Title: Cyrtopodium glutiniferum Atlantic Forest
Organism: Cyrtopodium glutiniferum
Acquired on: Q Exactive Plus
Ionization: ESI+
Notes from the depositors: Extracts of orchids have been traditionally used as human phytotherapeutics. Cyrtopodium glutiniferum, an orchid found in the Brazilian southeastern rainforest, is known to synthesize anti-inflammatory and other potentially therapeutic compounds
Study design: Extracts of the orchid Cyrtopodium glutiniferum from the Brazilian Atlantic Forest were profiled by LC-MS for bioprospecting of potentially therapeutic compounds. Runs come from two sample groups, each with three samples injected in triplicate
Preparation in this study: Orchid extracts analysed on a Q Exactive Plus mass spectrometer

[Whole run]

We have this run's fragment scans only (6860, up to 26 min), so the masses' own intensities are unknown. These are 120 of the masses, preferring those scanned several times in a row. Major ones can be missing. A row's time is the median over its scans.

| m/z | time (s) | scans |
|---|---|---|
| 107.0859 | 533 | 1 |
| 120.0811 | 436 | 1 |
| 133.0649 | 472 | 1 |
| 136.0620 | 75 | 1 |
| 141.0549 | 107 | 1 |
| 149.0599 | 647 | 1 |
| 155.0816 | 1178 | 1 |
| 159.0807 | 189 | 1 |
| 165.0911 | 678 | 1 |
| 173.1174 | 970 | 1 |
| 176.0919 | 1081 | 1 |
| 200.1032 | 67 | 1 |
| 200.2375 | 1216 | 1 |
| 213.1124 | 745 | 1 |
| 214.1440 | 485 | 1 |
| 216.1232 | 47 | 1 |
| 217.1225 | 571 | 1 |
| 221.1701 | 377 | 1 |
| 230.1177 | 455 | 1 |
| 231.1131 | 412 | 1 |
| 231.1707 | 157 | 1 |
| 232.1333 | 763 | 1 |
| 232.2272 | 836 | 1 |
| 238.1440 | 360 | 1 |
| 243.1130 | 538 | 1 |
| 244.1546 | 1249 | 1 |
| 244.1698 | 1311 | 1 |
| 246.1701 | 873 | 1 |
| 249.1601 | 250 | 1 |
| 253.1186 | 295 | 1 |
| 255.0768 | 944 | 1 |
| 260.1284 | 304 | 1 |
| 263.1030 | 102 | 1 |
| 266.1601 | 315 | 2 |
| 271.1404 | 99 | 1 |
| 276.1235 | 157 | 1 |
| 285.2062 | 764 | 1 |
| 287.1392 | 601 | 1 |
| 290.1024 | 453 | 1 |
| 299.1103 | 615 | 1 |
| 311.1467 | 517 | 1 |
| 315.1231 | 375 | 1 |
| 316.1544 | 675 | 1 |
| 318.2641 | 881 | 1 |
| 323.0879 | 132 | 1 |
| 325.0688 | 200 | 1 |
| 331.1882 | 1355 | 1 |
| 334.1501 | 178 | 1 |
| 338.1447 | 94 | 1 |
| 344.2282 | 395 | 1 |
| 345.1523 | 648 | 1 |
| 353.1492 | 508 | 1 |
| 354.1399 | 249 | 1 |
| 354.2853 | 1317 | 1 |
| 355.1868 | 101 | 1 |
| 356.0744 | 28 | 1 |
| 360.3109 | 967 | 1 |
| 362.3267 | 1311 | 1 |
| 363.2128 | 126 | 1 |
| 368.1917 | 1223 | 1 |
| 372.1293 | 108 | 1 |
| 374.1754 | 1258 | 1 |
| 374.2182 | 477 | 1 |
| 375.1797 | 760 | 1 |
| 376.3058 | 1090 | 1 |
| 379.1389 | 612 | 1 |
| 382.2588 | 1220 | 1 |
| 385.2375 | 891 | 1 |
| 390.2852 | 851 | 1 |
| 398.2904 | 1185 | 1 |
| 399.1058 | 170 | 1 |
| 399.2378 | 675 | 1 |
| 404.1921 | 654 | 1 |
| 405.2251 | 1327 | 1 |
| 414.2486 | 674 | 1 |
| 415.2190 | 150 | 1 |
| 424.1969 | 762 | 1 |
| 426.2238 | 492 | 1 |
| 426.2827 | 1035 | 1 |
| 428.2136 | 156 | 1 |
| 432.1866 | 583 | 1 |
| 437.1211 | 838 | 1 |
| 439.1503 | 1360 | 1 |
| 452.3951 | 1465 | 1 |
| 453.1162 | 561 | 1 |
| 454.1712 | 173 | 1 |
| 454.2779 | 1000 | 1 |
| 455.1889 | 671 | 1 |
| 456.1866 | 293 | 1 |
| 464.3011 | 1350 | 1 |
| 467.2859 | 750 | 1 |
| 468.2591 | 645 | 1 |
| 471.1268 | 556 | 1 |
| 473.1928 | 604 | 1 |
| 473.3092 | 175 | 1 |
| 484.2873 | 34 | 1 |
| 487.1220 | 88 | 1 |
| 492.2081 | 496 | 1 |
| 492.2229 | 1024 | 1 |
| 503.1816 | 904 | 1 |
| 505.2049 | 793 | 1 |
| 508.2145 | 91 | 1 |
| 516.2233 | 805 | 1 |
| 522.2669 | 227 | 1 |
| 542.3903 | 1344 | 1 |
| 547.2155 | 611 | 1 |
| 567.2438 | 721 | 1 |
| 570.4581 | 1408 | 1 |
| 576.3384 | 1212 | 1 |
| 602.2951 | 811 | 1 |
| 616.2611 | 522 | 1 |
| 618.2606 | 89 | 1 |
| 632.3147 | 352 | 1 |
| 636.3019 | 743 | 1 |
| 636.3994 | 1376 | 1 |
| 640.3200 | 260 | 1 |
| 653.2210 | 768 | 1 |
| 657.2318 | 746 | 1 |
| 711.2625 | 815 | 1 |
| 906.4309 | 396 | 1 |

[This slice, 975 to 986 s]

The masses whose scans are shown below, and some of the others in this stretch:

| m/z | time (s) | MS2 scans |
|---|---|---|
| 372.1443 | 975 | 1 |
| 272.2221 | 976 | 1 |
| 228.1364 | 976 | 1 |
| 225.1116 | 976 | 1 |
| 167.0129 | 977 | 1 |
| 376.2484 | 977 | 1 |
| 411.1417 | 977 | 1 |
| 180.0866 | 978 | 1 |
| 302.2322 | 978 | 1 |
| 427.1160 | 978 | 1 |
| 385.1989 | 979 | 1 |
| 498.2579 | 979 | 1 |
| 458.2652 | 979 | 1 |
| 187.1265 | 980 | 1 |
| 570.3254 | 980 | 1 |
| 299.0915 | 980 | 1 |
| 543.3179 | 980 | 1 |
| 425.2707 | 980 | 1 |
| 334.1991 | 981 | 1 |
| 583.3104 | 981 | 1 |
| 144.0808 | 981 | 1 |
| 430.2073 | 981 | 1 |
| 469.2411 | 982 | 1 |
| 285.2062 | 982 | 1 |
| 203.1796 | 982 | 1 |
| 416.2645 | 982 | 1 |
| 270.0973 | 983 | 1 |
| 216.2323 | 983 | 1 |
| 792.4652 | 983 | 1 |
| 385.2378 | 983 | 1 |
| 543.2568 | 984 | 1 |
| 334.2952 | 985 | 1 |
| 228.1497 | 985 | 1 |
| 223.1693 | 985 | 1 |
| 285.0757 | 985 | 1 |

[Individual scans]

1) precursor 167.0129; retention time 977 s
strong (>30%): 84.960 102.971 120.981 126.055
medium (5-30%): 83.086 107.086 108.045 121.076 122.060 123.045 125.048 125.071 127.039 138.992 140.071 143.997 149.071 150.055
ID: Likely calcium adduct ion: CaC5H7N2O2+.

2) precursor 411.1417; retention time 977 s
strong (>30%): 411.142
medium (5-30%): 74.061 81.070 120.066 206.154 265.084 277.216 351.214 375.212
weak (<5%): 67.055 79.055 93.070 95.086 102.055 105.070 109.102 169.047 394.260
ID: Ion C21H24NaO7+, likely [M+Na]+ of C21H24O7; structure open.

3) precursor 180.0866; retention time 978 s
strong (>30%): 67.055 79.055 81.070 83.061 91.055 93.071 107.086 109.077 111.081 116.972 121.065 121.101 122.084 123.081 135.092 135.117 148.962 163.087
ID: Ion formula probably C6H14NO5+. This scan alone may not settle the call. Much of the strong signal is not assigned to this ion.

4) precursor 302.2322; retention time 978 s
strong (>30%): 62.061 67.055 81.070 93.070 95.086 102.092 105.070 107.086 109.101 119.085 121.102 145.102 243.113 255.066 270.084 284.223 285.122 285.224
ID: Ion formula probably C16H32NO4+.
Peak assignments:
- 62.061 = C2H8NO+
- 67.055 = C5H7+
- 81.070 = C6H9+
- 93.070 = C7H9+
- 95.086 = C7H11+
- 102.092 = C5H12NO+
- 105.070 = C8H9+
- 107.086 = C8H11+
- 109.101 = C8H13+
- 119.085 = C9H11+
- 121.102 = C9H13+
- 145.102 = C11H13+
- 284.223 = C16H30NO3+

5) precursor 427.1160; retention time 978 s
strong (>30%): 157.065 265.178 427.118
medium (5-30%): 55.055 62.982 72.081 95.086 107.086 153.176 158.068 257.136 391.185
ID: Elutes with scan 2, and the two masses fit one molecule, C21H24O7, as [M+Na]+ there and [M+K]+ here. Going by this scan only: Small ions: 157.065 C11H9O+, 107.086 C8H11+, 95.086 C7H11+, 72.081 C4H10N+, 55.055 C4H7+.

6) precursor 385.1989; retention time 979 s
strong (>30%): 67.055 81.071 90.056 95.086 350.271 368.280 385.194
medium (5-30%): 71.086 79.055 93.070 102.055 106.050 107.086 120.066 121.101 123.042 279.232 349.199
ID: Small ions: 121.101 C9H13+, 120.066 C4H10NO3+, 107.086 C8H11+, 106.050 C3H8NO3+, 102.055 C4H8NO2+, 95.086 C7H11+, 93.070 C7H9+, 90.056 C3H8NO2+, 81.071 C6H9+, 79.055 C6H7+, 71.086 C5H11+, 67.055 C5H7+.

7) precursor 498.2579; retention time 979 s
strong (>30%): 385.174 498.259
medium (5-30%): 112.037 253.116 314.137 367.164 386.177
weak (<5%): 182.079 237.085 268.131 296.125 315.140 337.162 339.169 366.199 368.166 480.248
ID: Ion C25H37N3NaO6+, likely [M+Na]+ of C25H37N3O6; structure open.
Peak assignments:
- 112.037 = C3H7NNaO2+
- 182.079 = C7H13NNaO3+
- 237.085 = C9H14N2NaO4+
- 253.116 = C10H18N2NaO4+
- 296.125 = C13H18N3O5+
- 367.164 = C19H24N2NaO4+
- 385.174 = C19H26N2NaO5+
- 480.248 = C25H35N3NaO5+
- 498.259 = precursor

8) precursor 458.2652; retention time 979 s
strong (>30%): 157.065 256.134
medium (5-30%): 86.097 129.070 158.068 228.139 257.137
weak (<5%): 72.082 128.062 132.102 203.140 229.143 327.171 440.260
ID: Ion C25H36N3O5+, likely [M+H]+ of C25H35N3O5; structure open.
Peak assignments:
- 72.082 = C4H10N+
- 86.097 = C5H12N+
- 129.070 = C10H9+
- 157.065 = C11H9O+
- 203.140 = C9H19N2O3+
- 228.139 = C15H18NO+
- 256.134 = C16H18NO2+

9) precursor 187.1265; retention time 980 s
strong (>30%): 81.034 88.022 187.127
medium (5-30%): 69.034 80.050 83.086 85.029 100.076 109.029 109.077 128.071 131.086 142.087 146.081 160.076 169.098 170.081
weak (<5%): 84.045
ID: [M+H]+ of C9H18N2S; a weak lead is 3-cyclohexyl-1,1-dimethylthiourea, CN(C)C(=S)NC1CCCCC1 or something close to it.
Peak assignments:
- 80.050 = C5H6N+
- 83.086 = C6H11+
- 88.022 = C3H6NS+
- 109.077 = C6H9N2+
- 187.127 = precursor
Chance of each structure for C9H18N2S [M+H]+:
- 3-cyclohexyl-1,1-dimethylthiourea, CN(C)C(=S)NC1CCCCC1: 0.35
- something else: 0.65

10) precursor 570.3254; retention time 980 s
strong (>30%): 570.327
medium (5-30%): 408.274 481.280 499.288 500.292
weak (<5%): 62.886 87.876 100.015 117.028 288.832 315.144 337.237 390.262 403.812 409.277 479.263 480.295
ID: Ion C27H49NNaO10+, likely [M+Na]+ of C27H49NO10; structure open.

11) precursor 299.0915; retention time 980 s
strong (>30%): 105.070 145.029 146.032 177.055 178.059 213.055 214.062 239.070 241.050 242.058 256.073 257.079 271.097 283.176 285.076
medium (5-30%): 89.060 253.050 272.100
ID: Composition C17H15O5+; not identified further.

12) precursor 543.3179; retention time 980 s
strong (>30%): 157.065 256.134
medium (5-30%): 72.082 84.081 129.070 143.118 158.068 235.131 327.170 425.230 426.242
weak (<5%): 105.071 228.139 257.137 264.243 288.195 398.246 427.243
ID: Ion C29H43N4O6+, likely [M+H]+ of C29H42N4O6; structure open.
Peak assignments:
- 72.082 = C4H10N+
- 84.081 = C5H10N+
- 129.070 = C10H9+
- 143.118 = C7H15N2O+
- 157.065 = C11H9O+
- 235.131 = C9H19N2O5+
- 256.134 = C16H18NO2+
- 327.170 = C16H25NO6+•
- 398.246 = C23H32N3O3+
Chance of each structure for C29H42N4O6 [M+H]+:
- Arthroamide, CC1NC(=O)C(C(C)C)NC(=O)CC(C=Cc2ccccc2)OC(=O)C(C(C)C)NC(=O)C(C(C)C)NC1=O: 0.18
- CC(NC(=O)C(NC(=O)C=CC=Cc1ccccc1)C(C)C)C(=O)NC(C(=O)NC(C(=O)O)C(C)C)C(C)C (in silico): 0.08
- something else: 0.74

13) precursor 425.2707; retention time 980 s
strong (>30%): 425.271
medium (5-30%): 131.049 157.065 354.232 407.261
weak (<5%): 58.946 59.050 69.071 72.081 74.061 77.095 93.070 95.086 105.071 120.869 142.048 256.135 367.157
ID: Ion formula probably C21H39NNaO6+. What was isolated is the M+1 isotope of that ion.

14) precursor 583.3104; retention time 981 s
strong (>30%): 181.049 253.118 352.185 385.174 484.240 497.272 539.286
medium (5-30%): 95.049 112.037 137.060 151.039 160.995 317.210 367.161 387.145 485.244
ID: Ion C29H44N4NaO7+, likely [M+Na]+ of C29H44N4O7; structure open. This scan alone may not settle the call.
Peak assignments:
- 95.049 = C6H7O+
- 112.037 = C3H7NNaO2+
- 137.060 = C8H9O2+
- 151.039 = C8H7O3+
- 253.118 = C10H18N2NaO4+
- 317.210 = C18H30NaO3+
- 352.185 = C15H27N3NaO5+
- 367.161 = C14H24N4NaO6+
- 385.174 = C16H25N4O7+
- 387.145 = C21H23O7+
- 539.286 = C27H40N4NaO6+

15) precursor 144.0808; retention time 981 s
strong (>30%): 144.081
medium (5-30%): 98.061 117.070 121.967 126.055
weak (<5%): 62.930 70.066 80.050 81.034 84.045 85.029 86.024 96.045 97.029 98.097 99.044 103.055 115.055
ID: Ion formula probably C10H10N+.

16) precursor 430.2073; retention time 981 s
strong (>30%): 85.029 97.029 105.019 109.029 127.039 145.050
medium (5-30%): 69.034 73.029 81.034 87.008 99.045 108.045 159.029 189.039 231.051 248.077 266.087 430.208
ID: Ion C20H32NO9+, likely [M+NH4]+ of C20H28O9; structure open.
Peak assignments:
- 69.034 = C4H5O+
- 73.029 = C3H5O2+
- 81.034 = C5H5O+
- 85.029 = C4H5O2+
- 87.008 = C3H3O3+
- 97.029 = C5H5O2+
- 99.045 = C5H7O2+
- 105.019 = C3H5O4+
- 109.029 = C6H5O2+
- 127.039 = C6H7O3+
- 145.050 = C6H9O4+
- 159.029 = C6H7O5+
- 189.039 = C7H9O6+
- 231.051 = C9H11O7+
- 248.077 = C9H14NO7+
- 266.087 = C9H16NO8+
- 430.208 = precursor

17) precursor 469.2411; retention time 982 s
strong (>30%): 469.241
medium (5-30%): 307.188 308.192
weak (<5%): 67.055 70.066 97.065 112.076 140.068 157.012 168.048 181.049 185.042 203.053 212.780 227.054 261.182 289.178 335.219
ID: Ion C22H38NaO9+, likely [M+Na]+ of C22H38O9; structure open.

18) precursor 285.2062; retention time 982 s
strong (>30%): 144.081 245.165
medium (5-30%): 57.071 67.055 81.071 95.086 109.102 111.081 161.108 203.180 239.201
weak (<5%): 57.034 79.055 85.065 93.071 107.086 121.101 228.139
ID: Ion formula probably C16H29O4+. Much of the strong signal is not assigned to this ion.

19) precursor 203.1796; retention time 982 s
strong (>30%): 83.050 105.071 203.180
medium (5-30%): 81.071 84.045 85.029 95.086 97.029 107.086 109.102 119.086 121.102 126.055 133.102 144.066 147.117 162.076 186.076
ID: Composition C15H23+; not identified further.

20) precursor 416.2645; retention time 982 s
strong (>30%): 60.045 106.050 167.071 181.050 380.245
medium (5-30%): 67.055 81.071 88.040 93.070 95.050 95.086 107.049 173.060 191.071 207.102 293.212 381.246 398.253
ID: Ion C21H38NO7+, likely [M+H]+ of C21H37NO7; structure open.
Peak assignments:
- 60.045 = C2H6NO+
- 67.055 = C5H7+
- 81.071 = C6H9+
- 88.040 = C3H6NO2+
- 93.070 = C7H9+
- 95.050 = C6H7O+
- 95.086 = C7H11+
- 106.050 = C3H8NO3+
- 107.049 = C7H7O+
- 167.071 = C9H11O3+
- 173.060 = C11H9O2+
- 181.050 = C9H9O4+
- 191.071 = C11H11O3+
- 207.102 = C12H15O3+
- 293.212 = C18H29O3+
- 380.245 = C21H34NO5+

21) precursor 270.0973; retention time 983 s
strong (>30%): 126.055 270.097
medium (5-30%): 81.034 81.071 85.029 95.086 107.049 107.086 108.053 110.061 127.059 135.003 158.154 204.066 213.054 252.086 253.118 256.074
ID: Ion formula probably C12H16NO6+. This spectrum alone may not be enough to confirm it.
Peak assignments:
- 81.034 = C5H5O+
- 81.071 = C6H9+
- 85.029 = C4H5O2+
- 95.086 = C7H11+
- 107.049 = C7H7O+
- 107.086 = C8H11+
- 126.055 = C6H8NO2+
- 204.066 = C11H10NO3+
- 270.097 = precursor

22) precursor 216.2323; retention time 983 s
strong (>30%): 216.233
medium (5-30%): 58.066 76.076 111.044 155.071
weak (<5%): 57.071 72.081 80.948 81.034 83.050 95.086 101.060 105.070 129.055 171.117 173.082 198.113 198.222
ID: Ion C13H30NO+, likely [M+H]+ of C13H29NO; structure open.

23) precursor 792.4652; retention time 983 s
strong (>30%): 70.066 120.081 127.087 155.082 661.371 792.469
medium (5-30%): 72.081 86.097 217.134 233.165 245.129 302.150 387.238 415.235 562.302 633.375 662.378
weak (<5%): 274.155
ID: Ion C42H62N7O8+, likely [M+H]+ of C42H61N7O8; structure open.
Peak assignments:
- 70.066 = C4H8N+
- 72.081 = C4H10N+
- 86.097 = C5H12N+
- 120.081 = C8H10N+
- 127.087 = C6H11N2O+
- 155.082 = C7H11N2O2+
- 217.134 = C13H17N2O+
- 233.165 = C12H19N5+•
- 245.129 = C14H17N2O2+
- 302.150 = C16H20N3O3+
- 387.238 = C20H35O7+
- 792.469 = precursor

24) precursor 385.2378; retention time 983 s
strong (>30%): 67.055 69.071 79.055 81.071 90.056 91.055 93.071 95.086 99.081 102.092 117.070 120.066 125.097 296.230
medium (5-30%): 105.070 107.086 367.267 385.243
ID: Composition C24H33O4+; not identified further.
Peak assignments:
- 67.055 = C5H7+
- 69.071 = C5H9+
- 79.055 = C6H7+
- 81.071 = C6H9+
- 91.055 = C7H7+
- 93.071 = C7H9+
- 95.086 = C7H11+
- 99.081 = C6H11O+
- 105.070 = C8H9+
- 107.086 = C8H11+
- 117.070 = C9H9+
- 125.097 = C8H13O+
- 385.243 = precursor

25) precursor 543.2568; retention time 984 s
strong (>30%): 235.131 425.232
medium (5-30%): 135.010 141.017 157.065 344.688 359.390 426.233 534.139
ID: Composition C28H40NaO9+; not identified further.
Peak assignments:
- 141.017 = C4H6NaO4+
- 157.065 = C11H9O+
- 235.131 = C12H20NaO3+
- 425.232 = C24H34NaO5+

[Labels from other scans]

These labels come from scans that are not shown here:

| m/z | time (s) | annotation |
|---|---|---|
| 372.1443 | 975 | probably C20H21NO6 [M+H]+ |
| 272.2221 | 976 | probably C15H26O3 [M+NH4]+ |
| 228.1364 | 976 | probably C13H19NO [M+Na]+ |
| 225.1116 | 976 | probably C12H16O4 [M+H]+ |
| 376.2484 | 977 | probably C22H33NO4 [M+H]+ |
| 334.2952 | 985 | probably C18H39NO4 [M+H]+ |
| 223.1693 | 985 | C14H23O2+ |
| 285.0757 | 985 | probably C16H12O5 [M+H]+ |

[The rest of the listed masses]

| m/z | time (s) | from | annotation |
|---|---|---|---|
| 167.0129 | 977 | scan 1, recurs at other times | probably a calcium adduct ion (perhaps background, or a peak's tail) |
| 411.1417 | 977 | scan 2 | probably C21H24O7 [M+Na]+ |
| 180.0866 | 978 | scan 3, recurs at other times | tentatively C6H14NO5+ (the spectrum may be mixed) (perhaps background, or a peak's tail) |
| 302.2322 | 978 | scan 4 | tentatively C16H32NO4+ |
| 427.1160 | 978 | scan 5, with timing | probably [M+K]+ of the molecule that gives 411.1417 (C21H24O7) |
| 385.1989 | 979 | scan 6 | not assigned |
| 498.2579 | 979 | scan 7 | probably C25H37N3O6 [M+Na]+ |
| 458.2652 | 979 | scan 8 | probably C25H35N3O5 [M+H]+ |
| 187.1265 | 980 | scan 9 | tentatively 3-cyclohexyl-1,1-dimethylthiourea or an isomer, C9H18N2S [M+H]+ |
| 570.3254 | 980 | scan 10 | probably C27H49NO10 [M+Na]+ |
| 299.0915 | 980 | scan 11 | probably C17H15O5+ |
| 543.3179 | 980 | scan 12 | probably C29H42N4O6 [M+H]+ |
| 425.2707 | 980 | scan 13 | perhaps an isotope peak of C21H39NNaO6+ |
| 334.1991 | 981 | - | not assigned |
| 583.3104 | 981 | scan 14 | probably C29H44N4O7 [M+Na]+ |
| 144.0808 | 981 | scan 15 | tentatively C10H10N+ |
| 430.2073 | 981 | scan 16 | probably C20H28O9 [M+NH4]+ |
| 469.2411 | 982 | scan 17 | probably C22H38O9 [M+Na]+ |
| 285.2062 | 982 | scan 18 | tentatively C16H29O4+ (the spectrum may be mixed) |
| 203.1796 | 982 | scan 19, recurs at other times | probably C15H23+ (perhaps background, or a peak's tail) |
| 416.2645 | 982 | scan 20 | probably C21H37NO7 [M+H]+ |
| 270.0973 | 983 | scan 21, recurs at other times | tentatively C12H16NO6+ (perhaps background, or a peak's tail) |
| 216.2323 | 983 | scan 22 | probably C13H29NO [M+H]+ |
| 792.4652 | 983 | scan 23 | probably C42H61N7O8 [M+H]+ |
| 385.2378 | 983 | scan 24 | C24H33O4+ |
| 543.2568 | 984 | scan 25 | C28H40NaO9+ |
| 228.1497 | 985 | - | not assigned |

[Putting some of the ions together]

- At 977 s, 2 masses probably come from one molecule, C21H24O7: 411.1417 [M+Na]+ and 427.1160 [M+K]+.